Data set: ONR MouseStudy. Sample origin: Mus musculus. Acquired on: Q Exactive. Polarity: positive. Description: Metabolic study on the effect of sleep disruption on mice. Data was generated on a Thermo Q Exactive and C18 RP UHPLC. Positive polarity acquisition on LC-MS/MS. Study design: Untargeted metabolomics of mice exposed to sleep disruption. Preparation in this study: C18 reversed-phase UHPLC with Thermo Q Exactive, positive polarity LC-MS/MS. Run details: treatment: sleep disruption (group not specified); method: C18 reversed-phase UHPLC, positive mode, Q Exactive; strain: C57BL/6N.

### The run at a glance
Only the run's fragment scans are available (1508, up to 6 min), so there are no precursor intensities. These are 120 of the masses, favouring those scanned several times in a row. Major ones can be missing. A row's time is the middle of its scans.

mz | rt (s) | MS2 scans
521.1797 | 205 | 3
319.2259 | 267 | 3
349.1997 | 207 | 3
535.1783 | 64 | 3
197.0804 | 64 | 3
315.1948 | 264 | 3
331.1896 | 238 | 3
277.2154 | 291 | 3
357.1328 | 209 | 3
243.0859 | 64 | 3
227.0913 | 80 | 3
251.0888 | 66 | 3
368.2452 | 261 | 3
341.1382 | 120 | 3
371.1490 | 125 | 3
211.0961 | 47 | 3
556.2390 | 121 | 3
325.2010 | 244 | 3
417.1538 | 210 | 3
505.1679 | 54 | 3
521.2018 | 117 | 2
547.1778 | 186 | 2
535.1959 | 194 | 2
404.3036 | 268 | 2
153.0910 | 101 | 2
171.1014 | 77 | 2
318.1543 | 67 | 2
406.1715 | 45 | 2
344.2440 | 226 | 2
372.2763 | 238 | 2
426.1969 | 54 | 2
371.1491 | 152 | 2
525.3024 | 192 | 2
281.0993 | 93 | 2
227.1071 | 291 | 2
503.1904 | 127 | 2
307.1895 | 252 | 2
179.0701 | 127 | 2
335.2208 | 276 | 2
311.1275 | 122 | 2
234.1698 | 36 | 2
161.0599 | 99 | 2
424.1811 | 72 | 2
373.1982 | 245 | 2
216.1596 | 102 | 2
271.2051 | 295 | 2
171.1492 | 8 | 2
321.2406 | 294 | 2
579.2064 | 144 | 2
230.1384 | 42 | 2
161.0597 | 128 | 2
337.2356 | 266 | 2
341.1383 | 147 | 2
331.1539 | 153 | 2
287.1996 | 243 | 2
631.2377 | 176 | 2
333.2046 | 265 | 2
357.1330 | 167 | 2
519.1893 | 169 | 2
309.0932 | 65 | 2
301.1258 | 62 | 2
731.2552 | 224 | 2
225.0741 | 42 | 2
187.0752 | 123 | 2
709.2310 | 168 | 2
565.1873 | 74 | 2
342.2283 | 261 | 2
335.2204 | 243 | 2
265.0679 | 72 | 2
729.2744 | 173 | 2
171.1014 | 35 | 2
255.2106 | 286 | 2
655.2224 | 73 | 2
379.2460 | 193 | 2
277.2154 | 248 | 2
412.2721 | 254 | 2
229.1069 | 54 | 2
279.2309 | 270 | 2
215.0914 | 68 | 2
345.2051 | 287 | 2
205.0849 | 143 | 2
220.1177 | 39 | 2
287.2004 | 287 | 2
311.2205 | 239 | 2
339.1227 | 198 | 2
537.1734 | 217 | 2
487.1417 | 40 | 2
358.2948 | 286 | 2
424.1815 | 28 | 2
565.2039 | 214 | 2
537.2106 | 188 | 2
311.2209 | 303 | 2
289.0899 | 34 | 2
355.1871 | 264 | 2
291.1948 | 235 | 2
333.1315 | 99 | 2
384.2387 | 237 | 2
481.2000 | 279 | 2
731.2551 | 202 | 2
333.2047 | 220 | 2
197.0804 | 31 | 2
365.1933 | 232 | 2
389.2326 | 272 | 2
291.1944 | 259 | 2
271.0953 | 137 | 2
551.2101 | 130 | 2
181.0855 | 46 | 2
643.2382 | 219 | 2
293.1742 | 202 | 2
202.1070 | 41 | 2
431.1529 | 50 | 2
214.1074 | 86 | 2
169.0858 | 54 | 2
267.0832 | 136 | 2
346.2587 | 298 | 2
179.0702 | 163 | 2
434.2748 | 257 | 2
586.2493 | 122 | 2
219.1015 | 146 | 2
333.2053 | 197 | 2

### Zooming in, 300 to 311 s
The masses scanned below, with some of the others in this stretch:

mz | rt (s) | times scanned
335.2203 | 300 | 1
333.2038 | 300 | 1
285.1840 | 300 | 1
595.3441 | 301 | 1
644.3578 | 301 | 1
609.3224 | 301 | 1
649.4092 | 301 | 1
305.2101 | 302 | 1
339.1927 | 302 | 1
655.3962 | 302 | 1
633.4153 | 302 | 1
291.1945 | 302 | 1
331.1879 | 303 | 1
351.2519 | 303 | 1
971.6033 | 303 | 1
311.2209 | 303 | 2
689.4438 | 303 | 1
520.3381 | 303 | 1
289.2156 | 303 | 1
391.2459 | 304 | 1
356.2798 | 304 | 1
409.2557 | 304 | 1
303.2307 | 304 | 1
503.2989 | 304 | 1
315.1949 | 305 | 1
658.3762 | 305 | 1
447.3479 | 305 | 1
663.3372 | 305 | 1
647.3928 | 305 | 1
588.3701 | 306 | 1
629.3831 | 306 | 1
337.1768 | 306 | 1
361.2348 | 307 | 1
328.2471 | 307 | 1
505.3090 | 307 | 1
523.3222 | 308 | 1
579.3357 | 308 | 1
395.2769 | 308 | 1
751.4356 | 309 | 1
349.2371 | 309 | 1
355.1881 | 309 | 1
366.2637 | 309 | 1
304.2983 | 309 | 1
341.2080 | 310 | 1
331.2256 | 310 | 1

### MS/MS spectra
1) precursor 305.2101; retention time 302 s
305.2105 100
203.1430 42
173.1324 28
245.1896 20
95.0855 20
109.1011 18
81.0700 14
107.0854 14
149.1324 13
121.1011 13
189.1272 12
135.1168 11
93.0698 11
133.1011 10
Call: The ion is C19H29O3+.

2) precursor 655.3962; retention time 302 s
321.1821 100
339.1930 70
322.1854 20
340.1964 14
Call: Best ion formula, uncertain: C40H56NaO6+.

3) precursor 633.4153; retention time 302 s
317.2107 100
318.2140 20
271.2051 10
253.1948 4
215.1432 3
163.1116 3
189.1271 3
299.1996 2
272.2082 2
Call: Best ion formula, uncertain: C40H57O6+.

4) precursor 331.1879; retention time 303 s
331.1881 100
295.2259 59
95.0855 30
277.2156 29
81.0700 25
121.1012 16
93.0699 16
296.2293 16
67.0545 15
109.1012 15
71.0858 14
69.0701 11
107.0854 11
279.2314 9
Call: C18H28NaO4+; most likely C18H28O4 as [M+Na]+. No structure assigned.

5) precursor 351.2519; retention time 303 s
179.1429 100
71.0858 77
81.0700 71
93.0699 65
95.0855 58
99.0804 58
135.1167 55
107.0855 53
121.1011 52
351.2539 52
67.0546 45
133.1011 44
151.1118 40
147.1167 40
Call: The ion is C21H35O4+.

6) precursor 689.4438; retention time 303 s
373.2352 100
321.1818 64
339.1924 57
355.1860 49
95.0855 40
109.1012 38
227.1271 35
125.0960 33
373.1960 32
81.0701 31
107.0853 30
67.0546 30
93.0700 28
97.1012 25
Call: By mass alone: 109.1012 C8H13+, 107.0853 C8H11+, 95.0855 C7H11+, 81.0701 C6H9+, 67.0546 C5H7+. No confident formula. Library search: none.

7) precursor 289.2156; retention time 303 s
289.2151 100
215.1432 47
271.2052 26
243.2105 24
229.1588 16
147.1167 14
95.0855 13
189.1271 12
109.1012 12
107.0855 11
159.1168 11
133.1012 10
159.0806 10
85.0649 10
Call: The ion is C19H29O2+.

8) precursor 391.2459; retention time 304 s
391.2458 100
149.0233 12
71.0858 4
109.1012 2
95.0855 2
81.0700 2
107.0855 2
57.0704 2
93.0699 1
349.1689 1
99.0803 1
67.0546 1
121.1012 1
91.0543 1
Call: C21H36NaO5+; most likely C21H36O5 as [M+Na]+. No structure assigned. A better scan would help confirm this.

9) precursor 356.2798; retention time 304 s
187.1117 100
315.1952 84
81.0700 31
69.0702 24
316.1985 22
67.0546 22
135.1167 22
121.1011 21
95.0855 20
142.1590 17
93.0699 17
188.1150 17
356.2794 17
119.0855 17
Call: C20H38NO4+; most likely C20H34O4 as [M+NH4]+. No structure assigned. A better scan would help confirm this.

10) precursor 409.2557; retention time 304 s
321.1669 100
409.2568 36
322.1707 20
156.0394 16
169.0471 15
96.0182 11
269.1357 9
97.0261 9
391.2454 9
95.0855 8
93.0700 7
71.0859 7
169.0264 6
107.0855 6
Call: Best ion formula, uncertain: C21H38NaO6+. This ion alone may not settle the call.

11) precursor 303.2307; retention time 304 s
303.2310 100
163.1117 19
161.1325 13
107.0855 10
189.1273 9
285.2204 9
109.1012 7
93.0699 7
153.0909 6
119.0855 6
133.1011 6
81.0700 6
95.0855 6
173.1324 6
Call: Comes out with scan 9, and the two masses fit one molecule, C20H34O4, as [M+NH4]+ there and [M+H-2H2O]+ here. That would make the ion C20H31O2+.

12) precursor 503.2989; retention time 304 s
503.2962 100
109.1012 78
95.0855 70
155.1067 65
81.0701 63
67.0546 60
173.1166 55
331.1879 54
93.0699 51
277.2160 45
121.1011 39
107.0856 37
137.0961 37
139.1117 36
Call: By mass alone: 109.1012 C8H13+, 95.0855 C7H11+, 93.0699 C7H9+, 81.0701 C6H9+, 67.0546 C5H7+. Formula candidates: C29H43O7+ 0.52; C27H44NaO7+ 0.09. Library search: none.

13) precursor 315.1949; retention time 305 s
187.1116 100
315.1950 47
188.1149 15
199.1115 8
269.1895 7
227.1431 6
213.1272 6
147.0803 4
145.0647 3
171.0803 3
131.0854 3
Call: Neutral formula C20H26O3 ([M+H]+); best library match 1,4a-dimethyl-9-oxo-7-propan-2-yl-3,4,10,10a-tetrahydro-2H-phenanthrene-1-carboxylic acid, SMILES CC(C)c1ccc2c(c1)C(=O)CC1C(C)(C(=O)O)CCCC21C.

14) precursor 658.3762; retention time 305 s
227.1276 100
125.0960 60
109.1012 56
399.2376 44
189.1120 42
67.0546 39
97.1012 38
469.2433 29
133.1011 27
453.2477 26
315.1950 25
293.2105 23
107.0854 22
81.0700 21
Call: By mass alone: 133.1011 C10H13+, 109.1012 C8H13+, 107.0854 C8H11+, 97.1012 C7H13+, 67.0546 C5H7+. Formula candidates: C33H56NO12+ 0.10. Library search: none.

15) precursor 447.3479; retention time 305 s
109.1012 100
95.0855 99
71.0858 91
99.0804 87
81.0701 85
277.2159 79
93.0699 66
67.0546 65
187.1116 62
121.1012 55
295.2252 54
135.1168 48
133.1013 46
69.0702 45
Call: Best ion formula, uncertain: C28H47O4+. This ion alone may not settle the call.

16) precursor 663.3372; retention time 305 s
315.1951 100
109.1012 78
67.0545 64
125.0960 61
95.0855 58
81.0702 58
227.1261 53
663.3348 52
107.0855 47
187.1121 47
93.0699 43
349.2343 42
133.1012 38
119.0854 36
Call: By mass alone: 109.1012 C8H13+, 107.0855 C8H11+, 95.0855 C7H11+, 81.0702 C6H9+, 67.0545 C5H7+. No confident formula. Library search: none.

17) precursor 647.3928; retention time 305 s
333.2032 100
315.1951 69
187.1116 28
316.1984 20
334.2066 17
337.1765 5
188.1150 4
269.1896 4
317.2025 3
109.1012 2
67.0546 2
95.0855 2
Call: Best ion formula, uncertain: C40H55O7+. This ion alone may not settle the call.

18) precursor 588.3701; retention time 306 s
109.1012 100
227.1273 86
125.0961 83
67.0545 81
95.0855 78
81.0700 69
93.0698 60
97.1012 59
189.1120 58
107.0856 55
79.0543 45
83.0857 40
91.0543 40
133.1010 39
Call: C30H54NO10+; most likely C30H50O10 as [M+NH4]+. No structure assigned. A better scan would help confirm this.

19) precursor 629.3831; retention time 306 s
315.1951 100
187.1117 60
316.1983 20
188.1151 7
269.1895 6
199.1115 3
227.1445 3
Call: Comes out with scan 13, and together they fit one molecule, C20H26O3, as [M+H]+ there and [2M+H]+ here. So this ion is probably C40H53O6+.

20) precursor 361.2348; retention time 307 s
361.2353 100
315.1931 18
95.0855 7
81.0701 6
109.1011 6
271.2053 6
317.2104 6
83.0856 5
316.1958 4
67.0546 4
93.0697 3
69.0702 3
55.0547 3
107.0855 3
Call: Elutes with scan 9, and the two masses fit one molecule, C20H34O4, as [M+NH4]+ there and [M+Na]+ here. The ion is then C20H34NaO4+.

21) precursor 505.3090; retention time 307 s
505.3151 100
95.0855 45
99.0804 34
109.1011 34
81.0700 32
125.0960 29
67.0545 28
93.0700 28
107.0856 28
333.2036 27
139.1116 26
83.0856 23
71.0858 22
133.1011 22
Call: By mass alone: 109.1011 C8H13+, 95.0855 C7H11+, 93.0700 C7H9+, 81.0700 C6H9+, 67.0545 C5H7+. Formula candidates: C28H45N2O4S+ 0.29. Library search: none.

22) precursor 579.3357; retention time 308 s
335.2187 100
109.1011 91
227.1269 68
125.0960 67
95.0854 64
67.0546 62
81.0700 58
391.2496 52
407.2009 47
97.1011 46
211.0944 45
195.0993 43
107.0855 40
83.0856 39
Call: By mass alone: 109.1011 C8H13+, 97.1011 C7H13+, 95.0854 C7H11+, 81.0700 C6H9+, 67.0546 C5H7+. No confident formula. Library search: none.

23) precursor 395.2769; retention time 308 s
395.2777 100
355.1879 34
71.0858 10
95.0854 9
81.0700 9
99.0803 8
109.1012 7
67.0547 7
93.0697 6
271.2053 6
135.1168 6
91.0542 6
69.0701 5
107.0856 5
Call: Best ion formula, uncertain: C23H39O5+.

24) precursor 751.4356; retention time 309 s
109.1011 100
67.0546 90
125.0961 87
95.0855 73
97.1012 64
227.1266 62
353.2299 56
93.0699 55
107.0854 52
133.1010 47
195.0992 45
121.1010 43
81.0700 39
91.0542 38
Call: By mass alone: 109.1011 C8H13+, 97.1012 C7H13+, 95.0855 C7H11+, 93.0699 C7H9+, 67.0546 C5H7+. Formula candidates: C42H64NaO10+ 0.09. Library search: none.

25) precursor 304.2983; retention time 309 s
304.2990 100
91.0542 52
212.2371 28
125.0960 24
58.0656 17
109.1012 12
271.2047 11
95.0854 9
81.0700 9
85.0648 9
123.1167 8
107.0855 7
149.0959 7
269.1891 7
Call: Best ion formula, uncertain: C21H38N+.

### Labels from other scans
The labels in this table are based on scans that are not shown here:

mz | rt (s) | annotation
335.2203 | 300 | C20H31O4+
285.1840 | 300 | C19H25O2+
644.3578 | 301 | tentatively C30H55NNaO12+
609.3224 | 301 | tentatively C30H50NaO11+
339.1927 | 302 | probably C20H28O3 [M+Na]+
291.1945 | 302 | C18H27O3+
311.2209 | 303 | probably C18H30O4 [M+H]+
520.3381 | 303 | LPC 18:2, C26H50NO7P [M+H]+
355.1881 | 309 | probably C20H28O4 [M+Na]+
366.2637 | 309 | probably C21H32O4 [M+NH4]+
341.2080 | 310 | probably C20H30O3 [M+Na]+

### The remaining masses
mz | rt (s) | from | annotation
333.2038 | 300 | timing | probably [M+Na]+ of the molecule that gives 311.2209 (C18H30O4)
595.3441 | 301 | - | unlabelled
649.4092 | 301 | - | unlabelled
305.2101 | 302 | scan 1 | C19H29O3+
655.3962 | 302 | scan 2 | tentatively C40H56NaO6+
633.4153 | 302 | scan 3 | tentatively C40H57O6+
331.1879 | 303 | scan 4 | probably C18H28O4 [M+Na]+
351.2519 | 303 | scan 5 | C21H35O4+
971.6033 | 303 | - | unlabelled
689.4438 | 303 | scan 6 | unlabelled
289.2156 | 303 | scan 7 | C19H29O2+
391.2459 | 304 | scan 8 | probably C21H36O5 [M+Na]+
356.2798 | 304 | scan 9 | probably C20H34O4 [M+NH4]+
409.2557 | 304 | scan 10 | tentatively C21H38NaO6+
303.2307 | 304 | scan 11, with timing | probably [M+H-2H2O]+ of the molecule that gives 356.2798 (C20H34O4)
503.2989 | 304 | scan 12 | unlabelled
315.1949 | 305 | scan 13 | putatively 1,4a-dimethyl-9-oxo-7-propan-2-yl-3,4,10,10a-tetrahydro-2H-phenanthrene-1-carboxylic acid, C20H26O3 [M+H]+
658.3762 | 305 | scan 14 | unlabelled
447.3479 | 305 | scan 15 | tentatively C28H47O4+
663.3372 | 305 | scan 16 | unlabelled
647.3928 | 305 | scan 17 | tentatively C40H55O7+
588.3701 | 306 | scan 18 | probably C30H50O10 [M+NH4]+
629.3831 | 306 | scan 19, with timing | probably [2M+H]+ of the molecule that gives 315.1949 (C20H26O3)
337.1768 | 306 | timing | probably [M+Na]+ of the molecule that gives 315.1949 (C20H26O3)
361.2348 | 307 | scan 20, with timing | probably [M+Na]+ of the molecule that gives 356.2798 (C20H34O4)
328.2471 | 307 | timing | probably [M+NH4]+ of the molecule that gives 311.2209 (C18H30O4)
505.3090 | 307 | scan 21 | unlabelled
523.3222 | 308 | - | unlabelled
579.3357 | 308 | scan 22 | unlabelled
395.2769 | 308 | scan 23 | tentatively C23H39O5+
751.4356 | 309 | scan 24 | unlabelled
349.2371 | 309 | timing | probably [M+H]+ of the molecule that gives 366.2637 (C21H32O4)
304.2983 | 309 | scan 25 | tentatively C21H38N+
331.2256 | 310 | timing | probably [M+H-H2O]+ of the molecule that gives 366.2637 (C21H32O4)

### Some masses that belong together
- At 303 s, 3 masses probably come from one molecule, C18H30O4: 311.2209 [M+H]+, 333.2038 [M+Na]+ and 328.2471 [M+NH4]+.
- At 304 s, 3 masses probably come from one molecule, C20H34O4: 356.2798 [M+NH4]+, 361.2348 [M+Na]+ and 303.2307 [M+H-2H2O]+.
- At 305 s, 3 masses probably come from one molecule, putatively 1,4a-dimethyl-9-oxo-7-propan-2-yl-3,4,10,10a-tetrahydro-2H-phenanthrene-1-carboxylic acid (C20H26O3): 315.1949 [M+H]+, 337.1768 [M+Na]+ and 629.3831 [2M+H]+.
- At 309 s, 3 masses probably come from one molecule, C21H32O4: 366.2637 [M+NH4]+, 349.2371 [M+H]+ and 331.2256 [M+H-H2O]+.